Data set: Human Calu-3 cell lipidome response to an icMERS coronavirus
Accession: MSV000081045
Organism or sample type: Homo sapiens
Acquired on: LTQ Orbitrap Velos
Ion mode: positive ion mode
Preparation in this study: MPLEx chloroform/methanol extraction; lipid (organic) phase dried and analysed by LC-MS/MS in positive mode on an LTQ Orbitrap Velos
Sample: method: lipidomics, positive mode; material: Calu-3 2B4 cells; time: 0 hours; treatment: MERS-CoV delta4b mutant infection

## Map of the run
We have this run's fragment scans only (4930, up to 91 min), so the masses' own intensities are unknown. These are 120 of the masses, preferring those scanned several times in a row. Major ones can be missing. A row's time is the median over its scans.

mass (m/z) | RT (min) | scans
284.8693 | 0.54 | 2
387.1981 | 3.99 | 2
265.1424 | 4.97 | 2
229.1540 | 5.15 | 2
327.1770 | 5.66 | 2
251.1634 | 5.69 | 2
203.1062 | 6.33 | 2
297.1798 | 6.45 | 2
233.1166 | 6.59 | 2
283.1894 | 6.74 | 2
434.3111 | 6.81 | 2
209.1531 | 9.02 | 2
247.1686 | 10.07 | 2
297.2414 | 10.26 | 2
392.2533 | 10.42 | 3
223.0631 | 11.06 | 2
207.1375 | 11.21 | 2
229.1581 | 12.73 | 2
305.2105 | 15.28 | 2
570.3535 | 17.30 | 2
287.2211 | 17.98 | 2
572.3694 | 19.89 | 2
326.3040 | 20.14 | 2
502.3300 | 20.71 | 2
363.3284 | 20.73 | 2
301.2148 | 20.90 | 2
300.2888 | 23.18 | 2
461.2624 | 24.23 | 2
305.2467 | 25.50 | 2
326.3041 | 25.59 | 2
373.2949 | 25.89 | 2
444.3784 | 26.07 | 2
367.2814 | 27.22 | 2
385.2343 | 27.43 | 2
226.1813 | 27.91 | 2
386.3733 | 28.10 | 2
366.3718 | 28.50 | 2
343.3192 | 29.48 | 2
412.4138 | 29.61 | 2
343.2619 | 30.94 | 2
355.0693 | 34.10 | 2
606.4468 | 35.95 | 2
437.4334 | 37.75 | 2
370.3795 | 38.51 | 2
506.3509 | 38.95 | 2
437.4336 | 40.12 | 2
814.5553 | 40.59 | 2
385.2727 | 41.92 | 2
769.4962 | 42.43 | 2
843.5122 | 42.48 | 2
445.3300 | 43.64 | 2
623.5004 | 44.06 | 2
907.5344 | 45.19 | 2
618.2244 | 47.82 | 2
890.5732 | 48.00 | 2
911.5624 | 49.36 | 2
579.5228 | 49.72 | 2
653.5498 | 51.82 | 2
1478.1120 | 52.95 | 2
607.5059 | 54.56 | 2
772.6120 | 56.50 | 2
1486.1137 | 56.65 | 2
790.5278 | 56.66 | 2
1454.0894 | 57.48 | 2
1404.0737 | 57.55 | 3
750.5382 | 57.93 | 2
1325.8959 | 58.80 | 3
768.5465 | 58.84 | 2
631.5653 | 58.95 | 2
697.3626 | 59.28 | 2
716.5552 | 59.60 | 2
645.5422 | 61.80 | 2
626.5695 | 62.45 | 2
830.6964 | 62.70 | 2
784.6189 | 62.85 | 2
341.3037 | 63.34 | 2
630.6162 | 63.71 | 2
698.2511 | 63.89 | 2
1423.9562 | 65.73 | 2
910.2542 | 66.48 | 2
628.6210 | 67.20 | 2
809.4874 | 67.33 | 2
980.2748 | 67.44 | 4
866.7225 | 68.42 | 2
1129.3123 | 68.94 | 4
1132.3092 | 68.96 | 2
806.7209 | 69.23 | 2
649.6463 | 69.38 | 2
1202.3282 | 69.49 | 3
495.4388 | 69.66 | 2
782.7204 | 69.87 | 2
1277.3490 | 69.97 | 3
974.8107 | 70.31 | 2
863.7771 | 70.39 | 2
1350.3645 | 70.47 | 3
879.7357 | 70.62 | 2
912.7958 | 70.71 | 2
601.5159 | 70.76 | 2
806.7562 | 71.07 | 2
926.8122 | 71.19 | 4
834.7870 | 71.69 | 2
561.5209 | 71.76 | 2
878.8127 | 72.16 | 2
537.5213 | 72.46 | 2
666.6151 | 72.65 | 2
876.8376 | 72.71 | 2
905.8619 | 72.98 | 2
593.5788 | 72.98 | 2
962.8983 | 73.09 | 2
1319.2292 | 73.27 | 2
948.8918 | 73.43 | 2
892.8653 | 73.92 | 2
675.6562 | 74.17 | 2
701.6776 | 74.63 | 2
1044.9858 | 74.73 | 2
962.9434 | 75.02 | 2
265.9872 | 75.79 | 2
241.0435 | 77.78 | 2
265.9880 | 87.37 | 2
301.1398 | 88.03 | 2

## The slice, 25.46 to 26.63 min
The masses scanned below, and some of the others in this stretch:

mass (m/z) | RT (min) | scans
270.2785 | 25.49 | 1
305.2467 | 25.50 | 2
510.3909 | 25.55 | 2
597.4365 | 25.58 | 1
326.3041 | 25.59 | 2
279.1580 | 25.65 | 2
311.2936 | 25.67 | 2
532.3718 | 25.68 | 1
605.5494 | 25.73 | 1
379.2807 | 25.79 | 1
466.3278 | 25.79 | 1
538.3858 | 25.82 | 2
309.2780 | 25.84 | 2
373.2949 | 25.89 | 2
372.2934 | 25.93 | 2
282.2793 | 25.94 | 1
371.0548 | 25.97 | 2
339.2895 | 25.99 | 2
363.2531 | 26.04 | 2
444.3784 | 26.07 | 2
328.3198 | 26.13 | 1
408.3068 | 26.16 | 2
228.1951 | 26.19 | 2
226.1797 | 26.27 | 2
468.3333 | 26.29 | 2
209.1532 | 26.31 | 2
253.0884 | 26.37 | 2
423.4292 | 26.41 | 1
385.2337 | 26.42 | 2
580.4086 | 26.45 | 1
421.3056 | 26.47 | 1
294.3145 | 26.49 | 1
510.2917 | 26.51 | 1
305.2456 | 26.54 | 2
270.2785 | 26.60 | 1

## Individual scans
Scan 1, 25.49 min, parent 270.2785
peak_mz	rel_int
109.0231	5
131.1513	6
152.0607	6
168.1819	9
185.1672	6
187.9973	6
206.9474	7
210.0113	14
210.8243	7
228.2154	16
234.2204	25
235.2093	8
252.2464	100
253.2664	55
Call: Tentative composition C17H36NO+. This scan alone may not settle the call. Much of the strong signal is not assigned to this ion.

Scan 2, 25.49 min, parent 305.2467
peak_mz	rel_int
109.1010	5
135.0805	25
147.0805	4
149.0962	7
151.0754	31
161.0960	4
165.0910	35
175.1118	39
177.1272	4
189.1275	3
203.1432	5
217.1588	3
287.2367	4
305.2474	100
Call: The ion is C20H33O2+. Estimated probability 1.00.
Assigned peaks: 109.1010 C8H13+; 135.0805 C9H11O+; 147.0805 C10H11O+; 149.0962 C10H13O+; 151.0754 C9H11O2+; 161.0960 C11H13O+; 165.0910 C10H13O2+; 175.1118 C12H15O+; 177.1272 C12H17O+; 189.1275 C13H17O+; 203.1432 C14H19O+; 217.1588 C15H21O+ (loss of C5H12O); 287.2367 C20H31O+ (loss of H2O); 305.2474 precursor

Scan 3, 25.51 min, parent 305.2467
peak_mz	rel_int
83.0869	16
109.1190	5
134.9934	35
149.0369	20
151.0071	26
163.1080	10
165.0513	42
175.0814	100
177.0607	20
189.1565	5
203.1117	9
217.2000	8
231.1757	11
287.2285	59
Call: The ion is C20H33O2+. This scan alone may not settle the call. Much of the strong signal is not assigned to this ion.

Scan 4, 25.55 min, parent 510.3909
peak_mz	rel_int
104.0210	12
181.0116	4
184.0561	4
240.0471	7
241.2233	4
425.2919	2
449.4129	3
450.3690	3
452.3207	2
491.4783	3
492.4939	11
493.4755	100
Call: The ion is C26H57NO6P+. This scan alone may not settle the call. Much of the strong signal is not assigned to this ion.

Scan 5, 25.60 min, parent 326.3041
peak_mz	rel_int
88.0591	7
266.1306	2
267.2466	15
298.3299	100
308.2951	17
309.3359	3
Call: The ion is C20H40NO2+. Much of the strong signal is not assigned to this ion.

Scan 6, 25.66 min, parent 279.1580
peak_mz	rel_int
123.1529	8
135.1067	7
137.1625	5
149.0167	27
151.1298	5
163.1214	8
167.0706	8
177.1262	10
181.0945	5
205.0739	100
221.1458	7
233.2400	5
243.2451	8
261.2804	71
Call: The ion is C16H23O4+. This scan alone may not settle the call. Much of the strong signal is not assigned to this ion.

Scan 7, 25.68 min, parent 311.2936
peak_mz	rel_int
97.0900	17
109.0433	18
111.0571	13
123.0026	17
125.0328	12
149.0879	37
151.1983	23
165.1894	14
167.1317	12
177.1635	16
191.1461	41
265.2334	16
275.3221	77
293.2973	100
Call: Tentative composition C20H39O2+. Much of the strong signal is not assigned to this ion.

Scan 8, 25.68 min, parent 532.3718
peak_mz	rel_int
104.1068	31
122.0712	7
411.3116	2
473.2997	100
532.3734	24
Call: Likely formula C26H56NO6P ([M+Na]+, ion C26H56NNaO6P+). Estimated probability 0.81. Likely class: Glycerophospholipids.
Assigned peaks: 104.1068 C5H14NO+; 473.2997 C23H47NaO6P+ (loss of C3H9N); 532.3734 precursor

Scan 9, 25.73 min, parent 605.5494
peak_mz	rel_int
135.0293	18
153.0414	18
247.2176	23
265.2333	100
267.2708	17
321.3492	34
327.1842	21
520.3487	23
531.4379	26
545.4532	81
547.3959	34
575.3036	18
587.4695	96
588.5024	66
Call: Tentative composition C39H73O4+. This scan alone may not settle the call. Much of the strong signal is not assigned to this ion.

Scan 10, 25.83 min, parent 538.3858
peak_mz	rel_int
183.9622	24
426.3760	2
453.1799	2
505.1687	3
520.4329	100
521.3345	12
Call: The ion is C27H57NO7P+. This scan alone may not settle the call. Much of the strong signal is not assigned to this ion.

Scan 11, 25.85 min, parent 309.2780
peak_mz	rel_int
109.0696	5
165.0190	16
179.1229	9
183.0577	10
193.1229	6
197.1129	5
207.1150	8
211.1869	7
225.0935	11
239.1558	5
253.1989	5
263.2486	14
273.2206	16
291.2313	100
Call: The ion is C20H37O2+. This scan alone may not settle the call. Much of the strong signal is not assigned to this ion.

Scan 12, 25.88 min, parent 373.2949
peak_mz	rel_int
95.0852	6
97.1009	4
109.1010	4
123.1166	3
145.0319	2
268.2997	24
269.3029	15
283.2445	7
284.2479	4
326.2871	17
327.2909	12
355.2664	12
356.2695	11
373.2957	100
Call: Likely formula C21H41NO2S ([M+H]+, ion C21H42NO2S+). The selected precursor is its M+1 isotope peak. Estimated probability 0.88.

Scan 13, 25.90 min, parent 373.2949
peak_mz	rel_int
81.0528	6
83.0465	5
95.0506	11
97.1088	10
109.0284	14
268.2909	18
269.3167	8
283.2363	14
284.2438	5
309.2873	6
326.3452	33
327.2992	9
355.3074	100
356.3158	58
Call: The ion is C21H42NO2S+. The selected precursor is its M+1 isotope peak.

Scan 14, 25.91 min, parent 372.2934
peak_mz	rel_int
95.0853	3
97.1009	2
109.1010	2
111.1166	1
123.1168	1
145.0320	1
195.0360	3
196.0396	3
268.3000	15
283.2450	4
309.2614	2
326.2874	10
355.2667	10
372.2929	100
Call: Likely formula C21H41NO2S ([M+H]+, ion C21H42NO2S+). Estimated probability 0.98. Likely class: Carboxylic acids and derivatives.
Assigned peaks: 95.0853 C7H11+; 97.1009 C7H13+; 109.1010 C8H13+; 111.1166 C8H15+; 123.1168 C9H15+; 145.0320 C6H9O2S+; 268.3000 C18H38N+; 283.2450 C18H35S+ (loss of C3H7NO2); 309.2614 C20H37S+ (loss of CH5NO2); 326.2874 C20H40NS+ (loss of CH2O2); 355.2667 C21H39O2S+ (loss of NH3); 372.2929 precursor
Structure candidates for C21H41NO2S [M+H]+, most likely first: CCCCCCCCCCCCCCCCCC1NC(C(=O)O)CS1 (in silico), p=0.22; not listed, p=0.78

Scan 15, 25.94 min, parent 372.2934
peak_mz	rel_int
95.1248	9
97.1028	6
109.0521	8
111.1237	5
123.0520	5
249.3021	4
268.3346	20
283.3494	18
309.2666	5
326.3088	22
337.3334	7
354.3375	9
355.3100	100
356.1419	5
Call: The ion is C21H42NO2S+. This scan alone may not settle the call. Much of the strong signal is not assigned to this ion.

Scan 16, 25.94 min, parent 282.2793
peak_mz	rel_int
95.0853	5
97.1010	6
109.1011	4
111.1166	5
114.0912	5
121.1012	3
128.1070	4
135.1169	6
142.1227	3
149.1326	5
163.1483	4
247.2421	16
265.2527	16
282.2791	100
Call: Tentatively the lipid FA 18:1 amide (C18H35NO, [M+H]+). Estimated probability 0.61.
Assigned peaks: 95.0853 C7H11+; 97.1010 C7H13+; 109.1011 C8H13+; 111.1166 C8H15+; 114.0912 C6H12NO+; 121.1012 C9H13+; 128.1070 C7H14NO+; 135.1169 C10H15+; 142.1227 C8H16NO+; 149.1326 C11H17+; 247.2421 C18H31+ (loss of H2O + NH3); 265.2527 C18H33O+ (loss of NH3); 282.2791 precursor

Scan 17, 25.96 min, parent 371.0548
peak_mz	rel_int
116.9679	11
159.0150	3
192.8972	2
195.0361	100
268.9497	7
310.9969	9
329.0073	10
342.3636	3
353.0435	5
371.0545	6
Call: Likely metal adduct ion. Estimated probability 0.78.

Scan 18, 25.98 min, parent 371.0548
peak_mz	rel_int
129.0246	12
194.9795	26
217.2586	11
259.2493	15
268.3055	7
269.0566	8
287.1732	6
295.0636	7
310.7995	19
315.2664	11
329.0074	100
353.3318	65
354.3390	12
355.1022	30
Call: Likely metal adduct ion. This scan alone may not settle the call. Estimated probability 0.75.

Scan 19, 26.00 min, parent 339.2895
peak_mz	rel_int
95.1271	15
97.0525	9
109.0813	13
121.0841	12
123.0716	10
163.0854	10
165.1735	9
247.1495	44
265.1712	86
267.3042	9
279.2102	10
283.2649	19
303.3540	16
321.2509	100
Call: The ion is C21H39O3+. This scan alone may not settle the call. Much of the strong signal is not assigned to this ion.

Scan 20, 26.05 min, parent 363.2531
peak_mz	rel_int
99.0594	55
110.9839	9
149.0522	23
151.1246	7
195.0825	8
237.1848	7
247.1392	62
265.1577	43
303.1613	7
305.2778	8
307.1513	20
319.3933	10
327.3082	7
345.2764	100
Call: Tentative composition C22H35O4+. This scan alone may not settle the call. Much of the strong signal is not assigned to this ion.

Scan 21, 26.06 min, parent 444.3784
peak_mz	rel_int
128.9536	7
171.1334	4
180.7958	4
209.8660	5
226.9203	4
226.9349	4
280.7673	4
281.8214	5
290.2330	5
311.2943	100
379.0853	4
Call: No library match. Candidate ion formulas, none certain: C24H50N3O4+ 0.20.

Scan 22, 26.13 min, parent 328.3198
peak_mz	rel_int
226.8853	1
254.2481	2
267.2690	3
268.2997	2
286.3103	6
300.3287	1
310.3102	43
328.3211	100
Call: Tentatively NAE 18:0, CCCCCCCCCCCCCCCCCC(=O)NCCO or a related isomer (C20H41NO2, [M+H]+). Estimated probability 0.55.
Assigned peaks: 254.2481 C16H32NO+ (loss of C4H10O); 267.2690 C18H35O+ (loss of C2H7NO); 268.2997 C18H38N+ (loss of C2H4O2); 286.3103 C18H40NO+ (loss of C2H2O); 310.3102 C20H40NO+ (loss of H2O); 328.3211 precursor
Structure candidates for C20H41NO2 [M+H]+, most likely first: NAE 18:0, CCCCCCCCCCCCCCCCCC(=O)NCCO, p=0.17; N-(hydroxymethyl)-N-methyloctadecanamide, CCCCCCCCCCCCCCCCCC(=O)N(C)CO, p=0.07; not listed, p=0.76

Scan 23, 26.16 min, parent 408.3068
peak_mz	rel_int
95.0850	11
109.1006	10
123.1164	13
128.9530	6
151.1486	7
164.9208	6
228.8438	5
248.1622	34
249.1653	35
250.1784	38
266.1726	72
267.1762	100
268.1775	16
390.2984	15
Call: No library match. No confident formula. Losses from the precursor: H2O to 390.2984. Fragments with one fitting formula: 151.1486 C11H19+, 123.1164 C9H15+, 109.1006 C8H13+, 95.0850 C7H11+.

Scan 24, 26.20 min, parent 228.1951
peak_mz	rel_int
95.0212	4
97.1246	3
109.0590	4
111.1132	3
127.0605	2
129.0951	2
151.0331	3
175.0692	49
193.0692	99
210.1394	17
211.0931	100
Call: The ion is C13H26NO2+. This scan alone may not settle the call. Much of the strong signal is not assigned to this ion.

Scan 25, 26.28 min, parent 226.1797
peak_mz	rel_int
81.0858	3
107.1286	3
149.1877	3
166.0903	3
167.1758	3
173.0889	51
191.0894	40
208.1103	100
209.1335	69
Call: The ion is C13H24NO2+. This scan alone may not settle the call. Much of the strong signal is not assigned to this ion.

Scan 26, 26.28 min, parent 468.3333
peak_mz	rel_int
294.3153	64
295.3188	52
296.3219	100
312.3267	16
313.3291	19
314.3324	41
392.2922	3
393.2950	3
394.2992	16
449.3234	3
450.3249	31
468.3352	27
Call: Tentative composition C23H49NO6P+. The selected precursor is its M+2 isotope peak.

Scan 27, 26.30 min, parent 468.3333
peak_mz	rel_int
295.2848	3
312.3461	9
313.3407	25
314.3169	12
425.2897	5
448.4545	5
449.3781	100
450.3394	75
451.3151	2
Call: Tentative composition C23H49NO6P+. The selected precursor is its M+2 isotope peak.

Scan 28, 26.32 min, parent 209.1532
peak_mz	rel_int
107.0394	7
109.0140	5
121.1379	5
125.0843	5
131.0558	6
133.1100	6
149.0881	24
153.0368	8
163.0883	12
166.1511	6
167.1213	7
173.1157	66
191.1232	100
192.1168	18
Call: The ion is C13H21O2+. This scan alone may not settle the call. Much of the strong signal is not assigned to this ion.

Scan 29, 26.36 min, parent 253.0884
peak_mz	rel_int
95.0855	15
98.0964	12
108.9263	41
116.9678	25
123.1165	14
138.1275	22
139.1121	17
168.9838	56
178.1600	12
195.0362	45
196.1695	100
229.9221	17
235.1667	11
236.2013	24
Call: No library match. No confident formula. Fragments with one fitting formula: 139.1121 C9H15O+, 123.1165 C9H15+, 95.0855 C7H11+.

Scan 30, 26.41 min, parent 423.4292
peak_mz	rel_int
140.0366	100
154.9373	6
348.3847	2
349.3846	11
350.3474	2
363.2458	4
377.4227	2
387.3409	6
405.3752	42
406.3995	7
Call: Tentative composition C27H55N2O+. This scan alone may not settle the call.

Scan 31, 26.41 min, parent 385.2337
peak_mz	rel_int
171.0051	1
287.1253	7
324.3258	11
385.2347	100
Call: The ion is C22H34NaO4+.

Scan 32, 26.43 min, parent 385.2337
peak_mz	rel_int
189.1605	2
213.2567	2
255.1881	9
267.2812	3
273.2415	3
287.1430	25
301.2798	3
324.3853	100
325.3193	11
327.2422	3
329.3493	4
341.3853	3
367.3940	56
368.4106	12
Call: The ion is C22H34NaO4+. This scan alone may not settle the call. Much of the strong signal is not assigned to this ion.

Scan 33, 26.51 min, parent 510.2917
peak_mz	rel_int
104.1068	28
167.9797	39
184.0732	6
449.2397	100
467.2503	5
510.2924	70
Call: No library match. Candidate ion formulas, none certain: C27H41N3NaO5+ 0.10. Fragments with one fitting formula: 104.1068 C5H14NO+.

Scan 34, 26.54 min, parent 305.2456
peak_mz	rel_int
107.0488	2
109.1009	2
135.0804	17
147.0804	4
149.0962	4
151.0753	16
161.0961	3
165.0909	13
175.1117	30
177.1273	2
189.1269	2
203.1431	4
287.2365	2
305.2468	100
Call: The ion is C20H33O2+. Estimated probability 1.00.
Assigned peaks: 107.0488 C7H7O+; 109.1009 C8H13+; 135.0804 C9H11O+; 147.0804 C10H11O+; 149.0962 C10H13O+; 151.0753 C9H11O2+; 161.0961 C11H13O+; 165.0909 C10H13O2+; 175.1117 C12H15O+; 177.1273 C12H17O+; 189.1269 C13H17O+; 203.1431 C14H19O+; 287.2365 C20H31O+ (loss of H2O); 305.2468 precursor

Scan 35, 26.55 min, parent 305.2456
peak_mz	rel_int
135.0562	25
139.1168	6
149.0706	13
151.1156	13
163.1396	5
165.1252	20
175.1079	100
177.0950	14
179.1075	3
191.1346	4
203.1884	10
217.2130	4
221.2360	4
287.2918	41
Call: The ion is C20H33O2+. This scan alone may not settle the call. Much of the strong signal is not assigned to this ion.

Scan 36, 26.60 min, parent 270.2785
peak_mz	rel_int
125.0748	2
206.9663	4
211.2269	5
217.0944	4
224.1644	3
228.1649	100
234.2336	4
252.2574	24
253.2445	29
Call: Tentative composition C17H36NO+. This scan alone may not settle the call. Much of the strong signal is not assigned to this ion.

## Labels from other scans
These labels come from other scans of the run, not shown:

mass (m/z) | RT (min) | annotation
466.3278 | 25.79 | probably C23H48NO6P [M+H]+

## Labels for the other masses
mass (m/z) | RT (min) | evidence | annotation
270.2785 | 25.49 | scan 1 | tentatively C17H36NO+ (the spectrum may be mixed)
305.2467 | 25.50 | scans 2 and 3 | C20H33O2+
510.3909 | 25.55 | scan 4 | probably C26H57NO6P+ (the spectrum may be mixed)
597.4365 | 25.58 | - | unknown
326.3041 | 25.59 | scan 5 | probably C20H40NO2+ (the spectrum may be mixed)
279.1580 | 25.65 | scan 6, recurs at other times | probably C16H23O4+ (the spectrum may be mixed) (perhaps background, or a peak's tail)
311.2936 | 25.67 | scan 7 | tentatively C20H39O2+ (the spectrum may be mixed)
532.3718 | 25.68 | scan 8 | probably C26H56NO6P [M+Na]+
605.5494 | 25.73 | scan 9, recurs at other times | tentatively C39H73O4+ (the spectrum may be mixed) (perhaps background, or a peak's tail)
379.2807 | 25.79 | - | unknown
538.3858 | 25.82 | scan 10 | probably C27H57NO7P+ (the spectrum may be mixed)
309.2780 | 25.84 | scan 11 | probably C20H37O2+ (the spectrum may be mixed)
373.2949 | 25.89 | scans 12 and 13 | perhaps an isotope peak of C21H42NO2S+
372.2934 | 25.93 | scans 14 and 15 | probably C21H41NO2S [M+H]+
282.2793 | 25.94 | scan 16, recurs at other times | tentatively FA 18:1 amide, C18H35NO [M+H]+, usually a lab contaminant (perhaps background, or a peak's tail)
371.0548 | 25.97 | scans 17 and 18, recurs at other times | probably a metal adduct ion (perhaps background, or a peak's tail)
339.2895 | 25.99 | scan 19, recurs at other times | probably C21H39O3+ (the spectrum may be mixed) (perhaps background, or a peak's tail)
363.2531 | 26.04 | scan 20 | tentatively C22H35O4+ (the spectrum may be mixed)
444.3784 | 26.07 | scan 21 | unknown
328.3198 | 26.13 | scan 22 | tentatively NAE 18:0 or an isomer, C20H41NO2 [M+H]+
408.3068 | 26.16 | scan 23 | unknown
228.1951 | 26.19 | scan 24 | probably C13H26NO2+ (the spectrum may be mixed)
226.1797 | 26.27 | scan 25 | probably C13H24NO2+ (the spectrum may be mixed)
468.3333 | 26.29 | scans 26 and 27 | perhaps an isotope peak of C23H49NO6P+
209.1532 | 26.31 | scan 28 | probably C13H21O2+ (the spectrum may be mixed)
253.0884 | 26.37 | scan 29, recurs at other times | unknown (perhaps background, or a peak's tail)
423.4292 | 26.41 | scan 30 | tentatively C27H55N2O+
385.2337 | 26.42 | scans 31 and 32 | probably C22H34NaO4+
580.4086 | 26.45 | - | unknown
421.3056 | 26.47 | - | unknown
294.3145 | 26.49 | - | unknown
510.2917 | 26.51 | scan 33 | unknown
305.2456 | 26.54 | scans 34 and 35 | C20H33O2+
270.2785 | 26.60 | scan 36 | tentatively C17H36NO+ (the spectrum may be mixed)